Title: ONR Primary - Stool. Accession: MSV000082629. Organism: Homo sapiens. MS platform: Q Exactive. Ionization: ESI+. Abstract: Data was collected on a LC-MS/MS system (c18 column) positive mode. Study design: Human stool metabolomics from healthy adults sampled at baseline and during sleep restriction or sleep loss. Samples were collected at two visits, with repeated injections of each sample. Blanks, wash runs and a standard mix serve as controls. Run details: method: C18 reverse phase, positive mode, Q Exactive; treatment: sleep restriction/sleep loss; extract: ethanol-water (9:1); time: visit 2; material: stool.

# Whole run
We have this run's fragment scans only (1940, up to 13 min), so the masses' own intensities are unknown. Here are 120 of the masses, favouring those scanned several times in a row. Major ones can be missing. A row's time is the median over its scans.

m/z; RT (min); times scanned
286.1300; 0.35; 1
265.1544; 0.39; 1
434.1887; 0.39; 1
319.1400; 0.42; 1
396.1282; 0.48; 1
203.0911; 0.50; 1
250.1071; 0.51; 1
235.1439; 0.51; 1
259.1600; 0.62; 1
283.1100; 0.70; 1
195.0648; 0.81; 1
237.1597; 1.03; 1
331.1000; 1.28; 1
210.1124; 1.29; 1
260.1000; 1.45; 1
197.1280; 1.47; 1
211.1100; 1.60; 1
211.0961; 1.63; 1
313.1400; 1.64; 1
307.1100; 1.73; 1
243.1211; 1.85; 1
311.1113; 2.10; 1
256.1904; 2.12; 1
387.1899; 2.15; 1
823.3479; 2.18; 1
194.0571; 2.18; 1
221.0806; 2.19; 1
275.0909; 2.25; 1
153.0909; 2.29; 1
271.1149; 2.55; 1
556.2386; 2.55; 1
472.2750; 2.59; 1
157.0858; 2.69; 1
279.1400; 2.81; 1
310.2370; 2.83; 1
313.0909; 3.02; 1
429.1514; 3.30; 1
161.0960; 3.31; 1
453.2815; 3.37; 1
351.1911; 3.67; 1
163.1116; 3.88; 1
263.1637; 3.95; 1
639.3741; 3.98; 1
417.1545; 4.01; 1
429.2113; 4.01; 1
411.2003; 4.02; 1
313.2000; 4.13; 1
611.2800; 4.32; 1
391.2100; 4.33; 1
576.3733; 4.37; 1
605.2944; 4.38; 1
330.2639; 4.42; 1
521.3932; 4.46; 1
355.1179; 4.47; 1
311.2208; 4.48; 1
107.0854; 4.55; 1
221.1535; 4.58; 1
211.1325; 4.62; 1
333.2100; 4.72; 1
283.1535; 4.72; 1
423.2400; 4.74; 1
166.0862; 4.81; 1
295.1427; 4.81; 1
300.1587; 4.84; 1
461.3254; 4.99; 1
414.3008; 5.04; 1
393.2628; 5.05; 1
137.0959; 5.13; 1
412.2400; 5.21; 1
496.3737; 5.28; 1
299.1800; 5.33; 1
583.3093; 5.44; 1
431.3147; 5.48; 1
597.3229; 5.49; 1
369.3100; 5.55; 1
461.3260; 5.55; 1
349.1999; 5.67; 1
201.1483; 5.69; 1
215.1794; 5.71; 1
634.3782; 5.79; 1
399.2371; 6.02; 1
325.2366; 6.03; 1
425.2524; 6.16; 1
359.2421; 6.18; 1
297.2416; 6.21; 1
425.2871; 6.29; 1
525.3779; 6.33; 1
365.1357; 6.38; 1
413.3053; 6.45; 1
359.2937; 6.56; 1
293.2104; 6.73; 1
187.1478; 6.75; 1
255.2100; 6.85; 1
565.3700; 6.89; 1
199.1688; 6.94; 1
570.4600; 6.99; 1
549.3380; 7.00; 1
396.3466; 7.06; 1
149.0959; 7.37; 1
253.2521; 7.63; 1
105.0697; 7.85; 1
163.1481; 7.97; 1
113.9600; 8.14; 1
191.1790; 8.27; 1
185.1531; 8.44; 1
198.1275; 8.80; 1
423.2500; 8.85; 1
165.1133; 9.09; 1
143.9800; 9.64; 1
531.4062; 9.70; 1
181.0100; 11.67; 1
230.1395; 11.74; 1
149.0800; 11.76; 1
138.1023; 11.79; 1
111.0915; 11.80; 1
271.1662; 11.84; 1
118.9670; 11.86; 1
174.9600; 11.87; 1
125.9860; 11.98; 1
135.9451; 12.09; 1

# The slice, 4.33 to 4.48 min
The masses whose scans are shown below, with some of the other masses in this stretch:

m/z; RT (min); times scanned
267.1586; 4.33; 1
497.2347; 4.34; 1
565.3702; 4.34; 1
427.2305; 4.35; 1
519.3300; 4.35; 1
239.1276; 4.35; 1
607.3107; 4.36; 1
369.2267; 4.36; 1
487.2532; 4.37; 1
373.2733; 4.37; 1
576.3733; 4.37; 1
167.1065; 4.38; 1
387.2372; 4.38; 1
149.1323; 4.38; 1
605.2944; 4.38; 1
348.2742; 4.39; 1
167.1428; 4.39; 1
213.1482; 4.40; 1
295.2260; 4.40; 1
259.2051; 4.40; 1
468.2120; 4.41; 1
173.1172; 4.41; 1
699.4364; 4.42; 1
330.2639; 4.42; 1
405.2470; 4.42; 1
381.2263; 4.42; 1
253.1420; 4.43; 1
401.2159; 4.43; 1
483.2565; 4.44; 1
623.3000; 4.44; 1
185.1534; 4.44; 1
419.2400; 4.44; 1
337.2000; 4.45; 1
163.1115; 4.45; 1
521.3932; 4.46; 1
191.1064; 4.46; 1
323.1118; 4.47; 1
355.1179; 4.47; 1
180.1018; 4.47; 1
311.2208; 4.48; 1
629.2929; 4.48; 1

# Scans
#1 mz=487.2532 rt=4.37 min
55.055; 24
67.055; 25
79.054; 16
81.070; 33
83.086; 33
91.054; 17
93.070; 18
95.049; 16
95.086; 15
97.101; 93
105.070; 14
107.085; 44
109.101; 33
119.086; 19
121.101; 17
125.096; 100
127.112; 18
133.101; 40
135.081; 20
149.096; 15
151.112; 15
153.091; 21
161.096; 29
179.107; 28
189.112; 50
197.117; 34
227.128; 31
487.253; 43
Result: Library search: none. Candidate ion formulas, none certain: C24H39O10+, score 0.86. If C24H39O10+: fragment formulas: 227.128 C12H19O4+, 197.117 C11H17O3+, 189.112 C9H17O4+, 179.107 C11H15O2+, 161.096 C11H13O+, 153.091 C9H13O2+, 151.112 C10H15O+, 149.096 C10H13O+, 135.081 C9H11O+, 133.101 C10H13+, 127.112 C8H15O+, 125.096 C8H13O+, 119.086 C9H11+, 109.101 C8H13+, 107.085 C8H11+, 105.070 C8H9+, 97.101 C7H13+, 95.086 C7H11+, 95.049 C6H7O+, 93.070 C7H9+, 91.054 C7H7+, 83.086 C6H11+, 81.070 C6H9+, 79.054 C6H7+, 67.055 C5H7+, 55.055 C4H7+.

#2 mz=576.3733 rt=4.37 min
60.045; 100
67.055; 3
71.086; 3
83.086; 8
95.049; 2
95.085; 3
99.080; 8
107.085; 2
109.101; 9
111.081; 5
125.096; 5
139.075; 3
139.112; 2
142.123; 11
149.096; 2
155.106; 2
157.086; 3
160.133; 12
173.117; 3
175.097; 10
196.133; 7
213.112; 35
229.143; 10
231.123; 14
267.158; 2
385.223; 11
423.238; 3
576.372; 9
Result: Tentative composition C29H54NO10+.
Assigned peaks:
  60.045 = C2H6NO+
  83.086 = C6H11+
  99.080 = C6H11O+
  109.101 = C8H13+
  111.081 = C7H11O+
  125.096 = C8H13O+
  142.123 = C8H16NO+
  160.133 = C8H18NO2+
  175.097 = C8H15O4+
  196.133 = C11H18NO2+
  213.112 = C11H17O4+
  229.143 = C12H21O4+
  231.123 = C11H19O5+
  385.223 = C20H33O7+ (C9H21NO3 lost)
  576.372 = C29H54NO10+ precursor

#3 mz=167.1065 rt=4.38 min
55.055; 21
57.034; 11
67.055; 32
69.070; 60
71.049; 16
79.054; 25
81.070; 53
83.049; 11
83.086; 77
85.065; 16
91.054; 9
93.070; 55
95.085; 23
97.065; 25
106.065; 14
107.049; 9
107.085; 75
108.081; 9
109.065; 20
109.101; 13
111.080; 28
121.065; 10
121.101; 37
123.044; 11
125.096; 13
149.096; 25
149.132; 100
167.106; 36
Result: Ion formula C10H15O2+; adduct and structure open.
Assigned peaks:
  55.055 = C4H7+ (C6H8O2 lost)
  57.034 = C3H5O+ (C7H10O lost)
  67.055 = C5H7+ (C5H8O2 lost)
  69.070 = C5H9+ (C5H6O2 lost)
  71.049 = C4H7O+ (C6H8O lost)
  79.054 = C6H7+ (C4H8O2 lost)
  81.070 = C6H9+ (C4H6O2 lost)
  83.049 = C5H7O+ (C5H8O lost)
  83.086 = C6H11+ (C4H4O2 lost)
  85.065 = C5H9O+ (C5H6O lost)
  91.054 = C7H7+ (C3H8O2 lost)
  93.070 = C7H9+ (C3H6O2 lost)
  95.085 = C7H11+ (C3H4O2 lost)
  97.065 = C6H9O+ (C4H6O lost)
  107.049 = C7H7O+ (C3H8O lost)
  107.085 = C8H11+ (C2H4O2 lost)
  109.065 = C7H9O+ (C3H6O lost)
  109.101 = C8H13+ (C2H2O2 lost)
  111.080 = C7H11O+ (C3H4O lost)
  121.065 = C8H9O+ (C2H6O lost)
  123.044 = C7H7O2+ (C3H8 lost)
  125.096 = C8H13O+ (C2H2O lost)
  149.096 = C10H13O+ (H2O lost)
  167.106 = C10H15O2+ precursor

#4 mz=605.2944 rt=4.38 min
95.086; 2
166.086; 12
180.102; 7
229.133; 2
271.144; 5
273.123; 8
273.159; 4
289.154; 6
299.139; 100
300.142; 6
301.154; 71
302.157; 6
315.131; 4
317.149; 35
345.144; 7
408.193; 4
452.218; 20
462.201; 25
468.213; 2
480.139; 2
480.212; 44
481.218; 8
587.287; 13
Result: C33H41N4O7+; most likely C33H40N4O7 as [M+H]+. No structure assigned. Likely class: Tetrapyrroles and derivatives.
Assigned peaks:
  166.086 = C9H12NO2+
  180.102 = C10H14NO2+
  271.144 = C16H19N2O2+
  273.123 = C15H17N2O3+
  273.159 = C16H21N2O2+
  289.154 = C16H21N2O3+
  299.139 = C17H19N2O3+
  301.154 = C17H21N2O3+
  317.149 = C17H21N2O4+
  345.144 = C18H21N2O5+
  452.218 = C25H30N3O5+ (C8H11NO2 lost)
  462.201 = C26H28N3O5+ (C7H13NO2 lost)
  480.212 = C26H30N3O6+ (C7H11NO lost)
  587.287 = C33H39N4O6+ (H2O lost)

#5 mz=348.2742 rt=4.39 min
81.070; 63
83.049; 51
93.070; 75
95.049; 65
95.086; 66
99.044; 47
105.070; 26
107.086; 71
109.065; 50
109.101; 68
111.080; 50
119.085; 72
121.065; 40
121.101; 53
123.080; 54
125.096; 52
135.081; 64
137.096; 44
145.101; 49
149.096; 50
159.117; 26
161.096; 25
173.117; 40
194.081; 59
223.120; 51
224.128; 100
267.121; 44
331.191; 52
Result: Tentative composition C18H38NO5+. A better scan would help confirm this.
Assigned peaks:
  81.070 = C6H9+
  83.049 = C5H7O+
  93.070 = C7H9+
  95.049 = C6H7O+
  95.086 = C7H11+
  99.044 = C5H7O2+
  105.070 = C8H9+
  107.086 = C8H11+
  109.065 = C7H9O+
  109.101 = C8H13+
  111.080 = C7H11O+
  119.085 = C9H11+
  121.065 = C8H9O+
  123.080 = C8H11O+
  125.096 = C8H13O+
  135.081 = C9H11O+
  137.096 = C9H13O+
  145.101 = C11H13+
  149.096 = C10H13O+
  159.117 = C12H15+
  161.096 = C11H13O+
  173.117 = C9H17O3+ (C9H21NO2 lost)

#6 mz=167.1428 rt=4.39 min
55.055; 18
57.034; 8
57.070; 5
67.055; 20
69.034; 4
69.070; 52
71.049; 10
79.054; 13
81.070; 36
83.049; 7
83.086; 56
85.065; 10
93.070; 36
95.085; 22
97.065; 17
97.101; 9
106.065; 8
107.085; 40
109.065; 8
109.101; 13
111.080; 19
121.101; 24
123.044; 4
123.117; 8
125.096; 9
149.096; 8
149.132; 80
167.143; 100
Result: Ion formula C11H19O+; adduct and structure open.
Assigned peaks:
  55.055 = C4H7+ (C7H12O lost)
  57.034 = C3H5O+ (C8H14 lost)
  57.070 = C4H9+ (C7H10O lost)
  67.055 = C5H7+ (C6H12O lost)
  69.034 = C4H5O+ (C7H14 lost)
  69.070 = C5H9+ (C6H10O lost)
  71.049 = C4H7O+ (C7H12 lost)
  79.054 = C6H7+ (C5H12O lost)
  81.070 = C6H9+ (C5H10O lost)
  83.049 = C5H7O+ (C6H12 lost)
  83.086 = C6H11+ (C5H8O lost)
  85.065 = C5H9O+ (C6H10 lost)
  93.070 = C7H9+ (C4H10O lost)
  95.085 = C7H11+ (C4H8O lost)
  97.065 = C6H9O+ (C5H10 lost)
  97.101 = C7H13+ (C4H6O lost)
  107.085 = C8H11+ (C3H8O lost)
  109.065 = C7H9O+ (C4H10 lost)
  109.101 = C8H13+ (C3H6O lost)
  111.080 = C7H11O+ (C4H8 lost)
  123.117 = C9H15+ (C2H4O lost)
  125.096 = C8H13O+ (C3H6 lost)
  149.132 = C11H17+ (H2O lost)
  167.143 = C11H19O+ precursor

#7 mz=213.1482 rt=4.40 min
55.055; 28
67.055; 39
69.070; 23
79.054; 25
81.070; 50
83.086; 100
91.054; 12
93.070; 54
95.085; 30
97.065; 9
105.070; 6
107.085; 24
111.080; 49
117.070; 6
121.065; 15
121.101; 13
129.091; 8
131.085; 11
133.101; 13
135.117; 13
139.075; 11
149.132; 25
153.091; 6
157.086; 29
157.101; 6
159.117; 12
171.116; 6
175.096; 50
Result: Ion formula C12H21O3+; adduct and structure open.
Assigned peaks:
  55.055 = C4H7+ (C8H14O3 lost)
  67.055 = C5H7+ (C7H14O3 lost)
  69.070 = C5H9+ (C7H12O3 lost)
  79.054 = C6H7+ (C6H14O3 lost)
  81.070 = C6H9+ (C6H12O3 lost)
  83.086 = C6H11+ (C6H10O3 lost)
  91.054 = C7H7+
  93.070 = C7H9+ (C5H12O3 lost)
  95.085 = C7H11+ (C5H10O3 lost)
  97.065 = C6H9O+ (C6H12O2 lost)
  105.070 = C8H9+
  107.085 = C8H11+ (C4H10O3 lost)
  111.080 = C7H11O+ (C5H10O2 lost)
  117.070 = C9H9+
  129.091 = C7H13O2+ (C5H8O lost)
  131.085 = C10H11+
  133.101 = C10H13+
  135.117 = C10H15+ (C2H6O3 lost)
  139.075 = C8H11O2+ (C4H10O lost)
  149.132 = C11H17+ (CH2O2 + H2O lost)
  153.091 = C9H13O2+ (C3H8O lost)
  157.086 = C8H13O3+ (C4H8 lost)
  159.117 = C12H15+ (3 H2O lost)

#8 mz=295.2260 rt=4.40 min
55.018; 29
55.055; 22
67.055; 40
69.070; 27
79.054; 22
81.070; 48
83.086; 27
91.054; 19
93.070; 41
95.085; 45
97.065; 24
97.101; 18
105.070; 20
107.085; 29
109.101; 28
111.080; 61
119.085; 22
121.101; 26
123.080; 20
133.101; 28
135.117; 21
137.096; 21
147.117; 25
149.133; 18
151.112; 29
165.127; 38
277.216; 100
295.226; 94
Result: Ion formula C18H31O3+; adduct and structure open.
Assigned peaks:
  55.018 = C3H3O+
  55.055 = C4H7+
  67.055 = C5H7+
  69.070 = C5H9+
  79.054 = C6H7+
  81.070 = C6H9+
  83.086 = C6H11+
  91.054 = C7H7+
  93.070 = C7H9+
  95.085 = C7H11+
  97.065 = C6H9O+ (C12H22O2 lost)
  97.101 = C7H13+ (C11H18O3 lost)
  105.070 = C8H9+ (C10H22O3 lost)
  107.085 = C8H11+ (C10H20O3 lost)
  109.101 = C8H13+ (C10H18O3 lost)
  111.080 = C7H11O+ (C11H20O2 lost)
  119.085 = C9H11+ (C9H20O3 lost)
  123.080 = C8H11O+ (C10H20O2 lost)
  133.101 = C10H13+ (C8H18O3 lost)
  135.117 = C10H15+ (C8H16O3 lost)
  137.096 = C9H13O+ (C9H18O2 lost)
  147.117 = C11H15+ (C7H16O3 lost)
  149.133 = C11H17+ (C7H14O3 lost)
  151.112 = C10H15O+ (C8H16O2 lost)
  165.127 = C11H17O+ (C7H14O2 lost)
  277.216 = C18H29O2+ (H2O lost)
  295.226 = C18H31O3+ precursor

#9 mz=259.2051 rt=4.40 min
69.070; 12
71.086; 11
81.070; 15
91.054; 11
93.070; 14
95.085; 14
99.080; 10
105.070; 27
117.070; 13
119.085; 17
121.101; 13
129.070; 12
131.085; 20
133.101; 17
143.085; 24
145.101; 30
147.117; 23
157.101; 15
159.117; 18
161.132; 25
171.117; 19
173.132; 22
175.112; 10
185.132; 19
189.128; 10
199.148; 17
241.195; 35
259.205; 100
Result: Ion formula C18H27O+; adduct and structure open. Likely class: Fatty Acyls.
Assigned peaks:
  69.070 = C5H9+ (C13H18O lost)
  71.086 = C5H11+ (C13H16O lost)
  81.070 = C6H9+ (C12H18O lost)
  91.054 = C7H7+ (C11H20O lost)
  93.070 = C7H9+ (C11H18O lost)
  95.085 = C7H11+ (C11H16O lost)
  99.080 = C6H11O+ (C12H16 lost)
  105.070 = C8H9+ (C10H18O lost)
  117.070 = C9H9+ (C9H18O lost)
  119.085 = C9H11+ (C9H16O lost)
  129.070 = C10H9+ (C8H18O lost)
  131.085 = C10H11+ (C8H16O lost)
  133.101 = C10H13+ (C8H14O lost)
  143.085 = C11H11+ (C7H16O lost)
  145.101 = C11H13+ (C7H14O lost)
  147.117 = C11H15+ (C7H12O lost)
  157.101 = C12H13+ (C6H14O lost)
  159.117 = C12H15+ (C6H12O lost)
  161.132 = C12H17+ (C6H10O lost)
  171.117 = C13H15+ (C5H12O lost)
  173.132 = C13H17+ (C5H10O lost)
  175.112 = C12H15O+ (C6H12 lost)
  185.132 = C14H17+ (C4H10O lost)
  189.128 = C13H17O+ (C5H10 lost)
  199.148 = C15H19+ (C3H8O lost)
  241.195 = C18H25+ (H2O lost)
  259.205 = C18H27O+ precursor

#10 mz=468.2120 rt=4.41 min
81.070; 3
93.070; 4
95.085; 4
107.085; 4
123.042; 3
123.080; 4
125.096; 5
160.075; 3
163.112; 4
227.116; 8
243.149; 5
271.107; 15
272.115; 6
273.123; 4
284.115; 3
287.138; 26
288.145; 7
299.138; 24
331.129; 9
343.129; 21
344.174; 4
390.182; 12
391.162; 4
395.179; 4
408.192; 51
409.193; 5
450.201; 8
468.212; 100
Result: C25H30N3O6+; most likely C25H29N3O6 as [M+H]+. No structure assigned. Likely class: Tetrapyrroles and derivatives.
Assigned peaks:
  81.070 = C6H9+
  93.070 = C7H9+
  95.085 = C7H11+
  107.085 = C8H11+
  123.080 = C8H11O+
  125.096 = C8H13O+
  160.075 = C10H10NO+
  163.112 = C11H15O+
  227.116 = C11H17NO4+•
  243.149 = C15H19N2O+
  271.107 = C15H15N2O3+ (C10H15NO3 lost)
  272.115 = C15H16N2O3+•
  273.123 = C15H17N2O3+ (C10H13NO3 lost)
  287.138 = C16H19N2O3+ (C9H11NO3 lost)
  299.138 = C17H19N2O3+ (C8H11NO3 lost)
  331.129 = C17H19N2O5+ (C8H11NO lost)
  343.129 = C18H19N2O5+ (C7H11NO lost)
  390.182 = C23H24N3O3+ (C2H6O3 lost)
  408.192 = C23H26N3O4+ (C2H4O2 lost)
  450.201 = C25H28N3O5+ (H2O lost)
  468.212 = C25H30N3O6+ precursor
Candidates for C25H29N3O6 [M+H]+, with the chance of each:
  CCC1=C(C)C(=Cc2[nH]c(C=C3NC(=O)C(C)=C3CCC(=O)O)c(CCC(=O)O)c2C)NC1=O (in silico): 10%
  CCC1=C(C)C(=O)NC1=Cc1[nH]c(C=C2NC(=O)C(C)=C2CCC(=O)O)c(CCC(=O)O)c1C (in silico): 3%
  not listed: 87%

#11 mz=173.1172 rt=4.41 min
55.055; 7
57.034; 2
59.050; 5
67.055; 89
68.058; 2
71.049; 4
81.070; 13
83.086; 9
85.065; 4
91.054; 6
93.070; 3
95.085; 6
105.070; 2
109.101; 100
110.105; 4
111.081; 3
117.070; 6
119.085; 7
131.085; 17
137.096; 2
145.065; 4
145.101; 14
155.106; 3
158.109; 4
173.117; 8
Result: C9H17O3+; most likely C9H16O3 as [M+H]+. No structure assigned.
Assigned peaks:
  55.055 = C4H7+ (C5H10O3 lost)
  59.050 = C3H7O+ (C6H10O2 lost)
  67.055 = C5H7+ (C4H10O3 lost)
  81.070 = C6H9+ (C3H8O3 lost)
  83.086 = C6H11+ (C3H6O3 lost)
  91.054 = C7H7+
  95.085 = C7H11+ (C2H6O3 lost)
  109.101 = C8H13+ (CH2O2 + H2O lost)
  119.085 = C9H11+ (3 H2O lost)
  173.117 = C9H17O3+ precursor
Candidates for C9H16O3 [M+H]+, with the chance of each:
  FA 9:1+1O, O=CCCCCCCCC(=O)O: 12%
  not listed: 88%

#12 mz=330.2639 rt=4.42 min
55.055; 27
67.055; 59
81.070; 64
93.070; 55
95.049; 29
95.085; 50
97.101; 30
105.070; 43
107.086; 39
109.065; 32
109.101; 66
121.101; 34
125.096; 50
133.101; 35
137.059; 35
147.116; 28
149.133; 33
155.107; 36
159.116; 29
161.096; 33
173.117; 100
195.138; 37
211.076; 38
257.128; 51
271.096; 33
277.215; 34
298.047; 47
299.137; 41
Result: Tentative composition C18H36NO4+.
Assigned peaks:
  55.055 = C4H7+
  67.055 = C5H7+
  81.070 = C6H9+
  93.070 = C7H9+
  95.049 = C6H7O+
  95.085 = C7H11+
  97.101 = C7H13+
  105.070 = C8H9+
  107.086 = C8H11+
  109.065 = C7H9O+
  109.101 = C8H13+
  125.096 = C8H13O+
  133.101 = C10H13+
  137.059 = C8H9O2+
  147.116 = C11H15+
  149.133 = C11H17+
  155.107 = C9H15O2+ (C9H21NO2 lost)
  159.116 = C12H15+
  161.096 = C11H13O+
  173.117 = C9H17O3+ (C9H19NO lost)
  277.215 = C18H29O2+ (2 H2O + NH3 lost)

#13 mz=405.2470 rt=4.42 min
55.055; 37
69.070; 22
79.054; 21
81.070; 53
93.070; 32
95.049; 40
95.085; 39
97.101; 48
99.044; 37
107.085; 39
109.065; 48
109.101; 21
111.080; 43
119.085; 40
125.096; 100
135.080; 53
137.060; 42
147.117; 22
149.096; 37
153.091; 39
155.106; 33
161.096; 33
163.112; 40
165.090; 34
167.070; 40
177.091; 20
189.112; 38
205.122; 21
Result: C20H37O8+; most likely C20H36O8 as [M+H]+. No structure assigned.
Assigned peaks:
  55.055 = C4H7+
  69.070 = C5H9+
  79.054 = C6H7+
  81.070 = C6H9+
  93.070 = C7H9+
  95.049 = C6H7O+
  95.085 = C7H11+
  97.101 = C7H13+
  99.044 = C5H7O2+
  107.085 = C8H11+
  109.065 = C7H9O+
  109.101 = C8H13+
  111.080 = C7H11O+
  119.085 = C9H11+
  125.096 = C8H13O+
  135.080 = C9H11O+
  137.060 = C8H9O2+
  147.117 = C11H15+
  149.096 = C10H13O+
  153.091 = C9H13O2+
  155.106 = C9H15O2+
  161.096 = C11H13O+
  163.112 = C11H15O+
  165.090 = C10H13O2+
  167.070 = C9H11O3+
  177.091 = C11H13O2+
  189.112 = C9H17O4+
  205.122 = C13H17O2+

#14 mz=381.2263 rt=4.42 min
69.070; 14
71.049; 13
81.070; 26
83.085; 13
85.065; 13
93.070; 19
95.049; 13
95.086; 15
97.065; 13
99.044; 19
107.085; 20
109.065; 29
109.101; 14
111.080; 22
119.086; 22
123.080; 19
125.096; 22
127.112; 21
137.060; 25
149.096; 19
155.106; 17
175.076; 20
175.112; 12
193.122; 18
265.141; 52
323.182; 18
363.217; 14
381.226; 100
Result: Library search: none. No confident formula. Neutral losses: H2O to 363.217. By mass alone: 155.106 C9H15O2+, 149.096 C10H13O+, 137.060 C8H9O2+, 127.112 C8H15O+, 125.096 C8H13O+, 123.080 C8H11O+, 119.086 C9H11+, 111.080 C7H11O+, 109.101 C8H13+, 109.065 C7H9O+, 107.085 C8H11+, 99.044 C5H7O2+, 97.065 C6H9O+, 95.086 C7H11+, 95.049 C6H7O+, 93.070 C7H9+, 85.065 C5H9O+, 83.085 C6H11+, 81.070 C6H9+, 71.049 C4H7O+, 69.070 C5H9+.

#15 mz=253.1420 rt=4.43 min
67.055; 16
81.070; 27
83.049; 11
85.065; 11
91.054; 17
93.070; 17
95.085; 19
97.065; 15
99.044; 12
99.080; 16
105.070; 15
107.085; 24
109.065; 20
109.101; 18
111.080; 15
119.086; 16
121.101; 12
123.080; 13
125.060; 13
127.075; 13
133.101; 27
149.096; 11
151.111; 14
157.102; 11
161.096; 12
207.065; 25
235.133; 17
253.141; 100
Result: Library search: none. No confident formula. Neutral losses: H2O to 235.133, C6H10O4 to 107.085. By mass alone: 151.111 C10H15O+, 149.096 C10H13O+, 133.101 C10H13+, 127.075 C7H11O2+, 125.060 C7H9O2+, 123.080 C8H11O+, 119.086 C9H11+, 111.080 C7H11O+, 109.101 C8H13+, 109.065 C7H9O+, 107.085 C8H11+, 105.070 C8H9+, 99.080 C6H11O+, 99.044 C5H7O2+, 97.065 C6H9O+, 95.085 C7H11+, 93.070 C7H9+, 91.054 C7H7+, 85.065 C5H9O+, 83.049 C5H7O+, 81.070 C6H9+, 67.055 C5H7+.

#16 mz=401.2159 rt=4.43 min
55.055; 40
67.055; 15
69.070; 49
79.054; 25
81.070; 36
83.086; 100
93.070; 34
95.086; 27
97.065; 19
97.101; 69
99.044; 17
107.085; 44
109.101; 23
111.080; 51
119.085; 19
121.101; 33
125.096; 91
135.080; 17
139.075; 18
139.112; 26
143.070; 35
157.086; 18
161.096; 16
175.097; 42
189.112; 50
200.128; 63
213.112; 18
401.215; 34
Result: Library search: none. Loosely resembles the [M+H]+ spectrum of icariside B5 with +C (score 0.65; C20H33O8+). Candidate ion formulas, none certain: C20H33O8+, score 0.76. If right, neutral C20H32O8, [M+H]+. If C20H33O8+: peaks explained: 213.112 C11H17O4+, 189.112 C9H17O4+, 175.097 C8H15O4+, 161.096 C11H13O+, 157.086 C8H13O3+, 143.070 C7H11O3+, 139.112 C9H15O+, 139.075 C8H11O2+, 135.080 C9H11O+, 125.096 C8H13O+, 119.085 C9H11+, 111.080 C7H11O+, 109.101 C8H13+, 107.085 C8H11+, 99.044 C5H7O2+, 97.101 C7H13+, 97.065 C6H9O+, 95.086 C7H11+, 93.070 C7H9+, 83.086 C6H11+, 81.070 C6H9+, 79.054 C6H7+, 69.070 C5H9+, 67.055 C5H7+, 55.055 C4H7+.

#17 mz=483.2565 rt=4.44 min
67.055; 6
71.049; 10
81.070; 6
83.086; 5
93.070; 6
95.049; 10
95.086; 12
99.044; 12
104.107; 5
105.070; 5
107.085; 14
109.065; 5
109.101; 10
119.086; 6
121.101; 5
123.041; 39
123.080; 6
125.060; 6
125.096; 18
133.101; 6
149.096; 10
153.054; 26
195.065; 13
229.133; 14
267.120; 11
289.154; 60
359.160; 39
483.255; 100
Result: C23H40NaO9+; most likely C23H40O9 as [M+Na]+. No structure assigned. Another ion of the same compound would help confirm this.
Assigned peaks:
  67.055 = C5H7+
  71.049 = C4H7O+
  81.070 = C6H9+
  83.086 = C6H11+
  93.070 = C7H9+
  95.049 = C6H7O+
  95.086 = C7H11+
  99.044 = C5H7O2+
  105.070 = C8H9+
  107.085 = C8H11+
  109.065 = C7H9O+
  109.101 = C8H13+
  119.086 = C9H11+
  123.041 = C5H8NaO2+
  123.080 = C8H11O+
  125.060 = C7H9O2+
  125.096 = C8H13O+
  133.101 = C10H13+
  149.096 = C10H13O+
  153.054 = C8H9O3+
  195.065 = C10H11O4+
  267.120 = C12H20NaO5+
  483.255 = C23H40NaO9+ precursor

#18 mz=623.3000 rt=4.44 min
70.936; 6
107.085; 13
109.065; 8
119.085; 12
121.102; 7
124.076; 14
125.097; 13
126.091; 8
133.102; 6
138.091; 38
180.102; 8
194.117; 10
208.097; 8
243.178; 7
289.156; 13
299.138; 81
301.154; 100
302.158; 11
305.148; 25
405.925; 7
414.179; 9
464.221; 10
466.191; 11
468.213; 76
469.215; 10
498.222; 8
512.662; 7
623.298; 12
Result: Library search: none. No confident formula. By mass alone: 138.091 C8H12NO+, 133.102 C10H13+, 126.091 C7H12NO+, 125.097 C8H13O+, 124.076 C7H10NO+, 109.065 C7H9O+, 107.085 C8H11+.

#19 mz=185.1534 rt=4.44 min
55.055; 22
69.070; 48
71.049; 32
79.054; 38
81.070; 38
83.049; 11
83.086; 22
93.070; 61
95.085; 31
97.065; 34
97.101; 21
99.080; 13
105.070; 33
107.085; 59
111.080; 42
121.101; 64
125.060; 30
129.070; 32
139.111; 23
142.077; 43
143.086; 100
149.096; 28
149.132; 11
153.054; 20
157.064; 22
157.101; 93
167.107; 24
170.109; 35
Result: C11H21O2+; most likely C11H20O2 as [M+H]+. No structure assigned.
Assigned peaks:
  55.055 = C4H7+ (C7H14O2 lost)
  69.070 = C5H9+ (C6H12O2 lost)
  71.049 = C4H7O+ (C7H14O lost)
  79.054 = C6H7+
  81.070 = C6H9+ (C5H12O2 lost)
  83.049 = C5H7O+ (C6H14O lost)
  83.086 = C6H11+ (C5H10O2 lost)
  93.070 = C7H9+
  95.085 = C7H11+ (C4H10O2 lost)
  97.065 = C6H9O+ (C5H12O lost)
  97.101 = C7H13+ (C4H8O2 lost)
  99.080 = C6H11O+ (C5H10O lost)
  105.070 = C8H9+
  107.085 = C8H11+
  111.080 = C7H11O+ (C4H10O lost)
  139.111 = C9H15O+ (C2H6O lost)
  149.132 = C11H17+ (2 H2O lost)

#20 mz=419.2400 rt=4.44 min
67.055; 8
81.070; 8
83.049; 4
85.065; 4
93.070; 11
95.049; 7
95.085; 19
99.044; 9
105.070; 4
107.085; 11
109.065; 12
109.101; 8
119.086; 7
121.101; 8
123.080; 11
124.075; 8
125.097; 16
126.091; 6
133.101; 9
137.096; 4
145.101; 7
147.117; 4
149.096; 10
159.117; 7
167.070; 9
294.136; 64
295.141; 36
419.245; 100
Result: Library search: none. No confident formula. By mass alone: 159.117 C12H15+, 149.096 C10H13O+, 147.117 C11H15+, 145.101 C11H13+, 137.096 C9H13O+, 133.101 C10H13+, 126.091 C7H12NO+, 125.097 C8H13O+, 124.075 C7H10NO+, 123.080 C8H11O+, 119.086 C9H11+, 109.101 C8H13+, 109.065 C7H9O+, 107.085 C8H11+, 105.070 C8H9+, 99.044 C5H7O2+, 95.085 C7H11+, 95.049 C6H7O+, 93.070 C7H9+, 85.065 C5H9O+, 83.049 C5H7O+, 81.070 C6H9+, 67.055 C5H7+.

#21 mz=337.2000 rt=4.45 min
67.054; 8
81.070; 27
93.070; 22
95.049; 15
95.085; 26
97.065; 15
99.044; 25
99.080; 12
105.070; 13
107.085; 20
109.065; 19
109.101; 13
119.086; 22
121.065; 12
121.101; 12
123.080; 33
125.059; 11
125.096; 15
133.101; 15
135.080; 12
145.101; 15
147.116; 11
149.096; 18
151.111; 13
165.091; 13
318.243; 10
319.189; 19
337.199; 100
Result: Tentative composition C19H29O5+. Another ion of the same compound would help confirm this.
Assigned peaks:
  67.054 = C5H7+
  81.070 = C6H9+
  93.070 = C7H9+
  95.049 = C6H7O+
  95.085 = C7H11+
  97.065 = C6H9O+
  99.044 = C5H7O2+
  99.080 = C6H11O+
  105.070 = C8H9+
  107.085 = C8H11+
  109.065 = C7H9O+
  109.101 = C8H13+
  119.086 = C9H11+
  121.065 = C8H9O+
  123.080 = C8H11O+
  125.059 = C7H9O2+
  125.096 = C8H13O+
  133.101 = C10H13+
  135.080 = C9H11O+
  145.101 = C11H13+ (C8H16O5 lost)
  147.116 = C11H15+ (C8H14O5 lost)
  149.096 = C10H13O+ (C9H16O4 lost)
  151.111 = C10H15O+ (C9H14O4 lost)
  165.091 = C10H13O2+ (C9H16O3 lost)
  319.189 = C19H27O4+ (H2O lost)
  337.199 = C19H29O5+ precursor

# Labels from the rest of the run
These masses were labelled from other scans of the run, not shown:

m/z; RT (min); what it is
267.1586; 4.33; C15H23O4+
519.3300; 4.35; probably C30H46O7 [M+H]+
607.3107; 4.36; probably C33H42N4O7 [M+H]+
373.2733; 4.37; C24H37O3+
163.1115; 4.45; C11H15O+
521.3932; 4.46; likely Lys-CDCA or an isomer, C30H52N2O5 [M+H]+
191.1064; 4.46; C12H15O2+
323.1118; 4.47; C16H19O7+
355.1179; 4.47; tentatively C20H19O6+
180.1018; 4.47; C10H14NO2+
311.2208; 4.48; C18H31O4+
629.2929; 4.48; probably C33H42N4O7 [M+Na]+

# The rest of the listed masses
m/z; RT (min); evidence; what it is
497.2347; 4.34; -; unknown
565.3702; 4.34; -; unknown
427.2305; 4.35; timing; probably [M+Na]+ of the molecule that gives 405.2470 (C20H36O8)
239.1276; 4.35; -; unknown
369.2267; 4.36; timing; probably [M+H-2H2O]+ of the molecule that gives 405.2470 (C20H36O8)
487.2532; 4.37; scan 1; unknown
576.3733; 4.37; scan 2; tentatively C29H54NO10+
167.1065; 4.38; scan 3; C10H15O2+
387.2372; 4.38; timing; probably [M+H-H2O]+ of the molecule that gives 405.2470 (C20H36O8)
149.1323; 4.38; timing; probably [M+H-2H2O]+ of the molecule that gives 185.1534 (C11H20O2)
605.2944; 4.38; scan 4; probably C33H40N4O7 [M+H]+
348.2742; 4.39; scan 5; tentatively C18H38NO5+
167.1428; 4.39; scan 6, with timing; probably [M+H-H2O]+ of the molecule that gives 185.1534 (C11H20O2)
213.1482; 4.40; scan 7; C12H21O3+
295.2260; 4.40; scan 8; C18H31O3+
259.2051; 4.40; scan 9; C18H27O+
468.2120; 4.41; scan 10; probably C25H29N3O6 [M+H]+
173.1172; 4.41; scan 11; probably C9H16O3 [M+H]+
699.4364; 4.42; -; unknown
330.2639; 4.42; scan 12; tentatively C18H36NO4+
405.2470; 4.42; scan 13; probably C20H36O8 [M+H]+
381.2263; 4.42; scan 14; unknown
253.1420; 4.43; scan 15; unknown
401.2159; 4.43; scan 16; unknown
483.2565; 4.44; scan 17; probably C23H40O9 [M+Na]+
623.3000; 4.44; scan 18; unknown
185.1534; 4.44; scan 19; probably C11H20O2 [M+H]+
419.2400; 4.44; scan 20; unknown
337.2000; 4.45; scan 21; tentatively C19H29O5+

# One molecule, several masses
- At 4.42 min, 4 masses probably come from one molecule, C20H36O8: 405.2470 [M+H]+, 427.2305 [M+Na]+, 387.2372 [M+H-H2O]+ and 369.2267 [M+H-2H2O]+.
- At 4.44 min, 3 masses probably come from one molecule, C11H20O2: 185.1534 [M+H]+, 167.1428 [M+H-H2O]+ and 149.1323 [M+H-2H2O]+.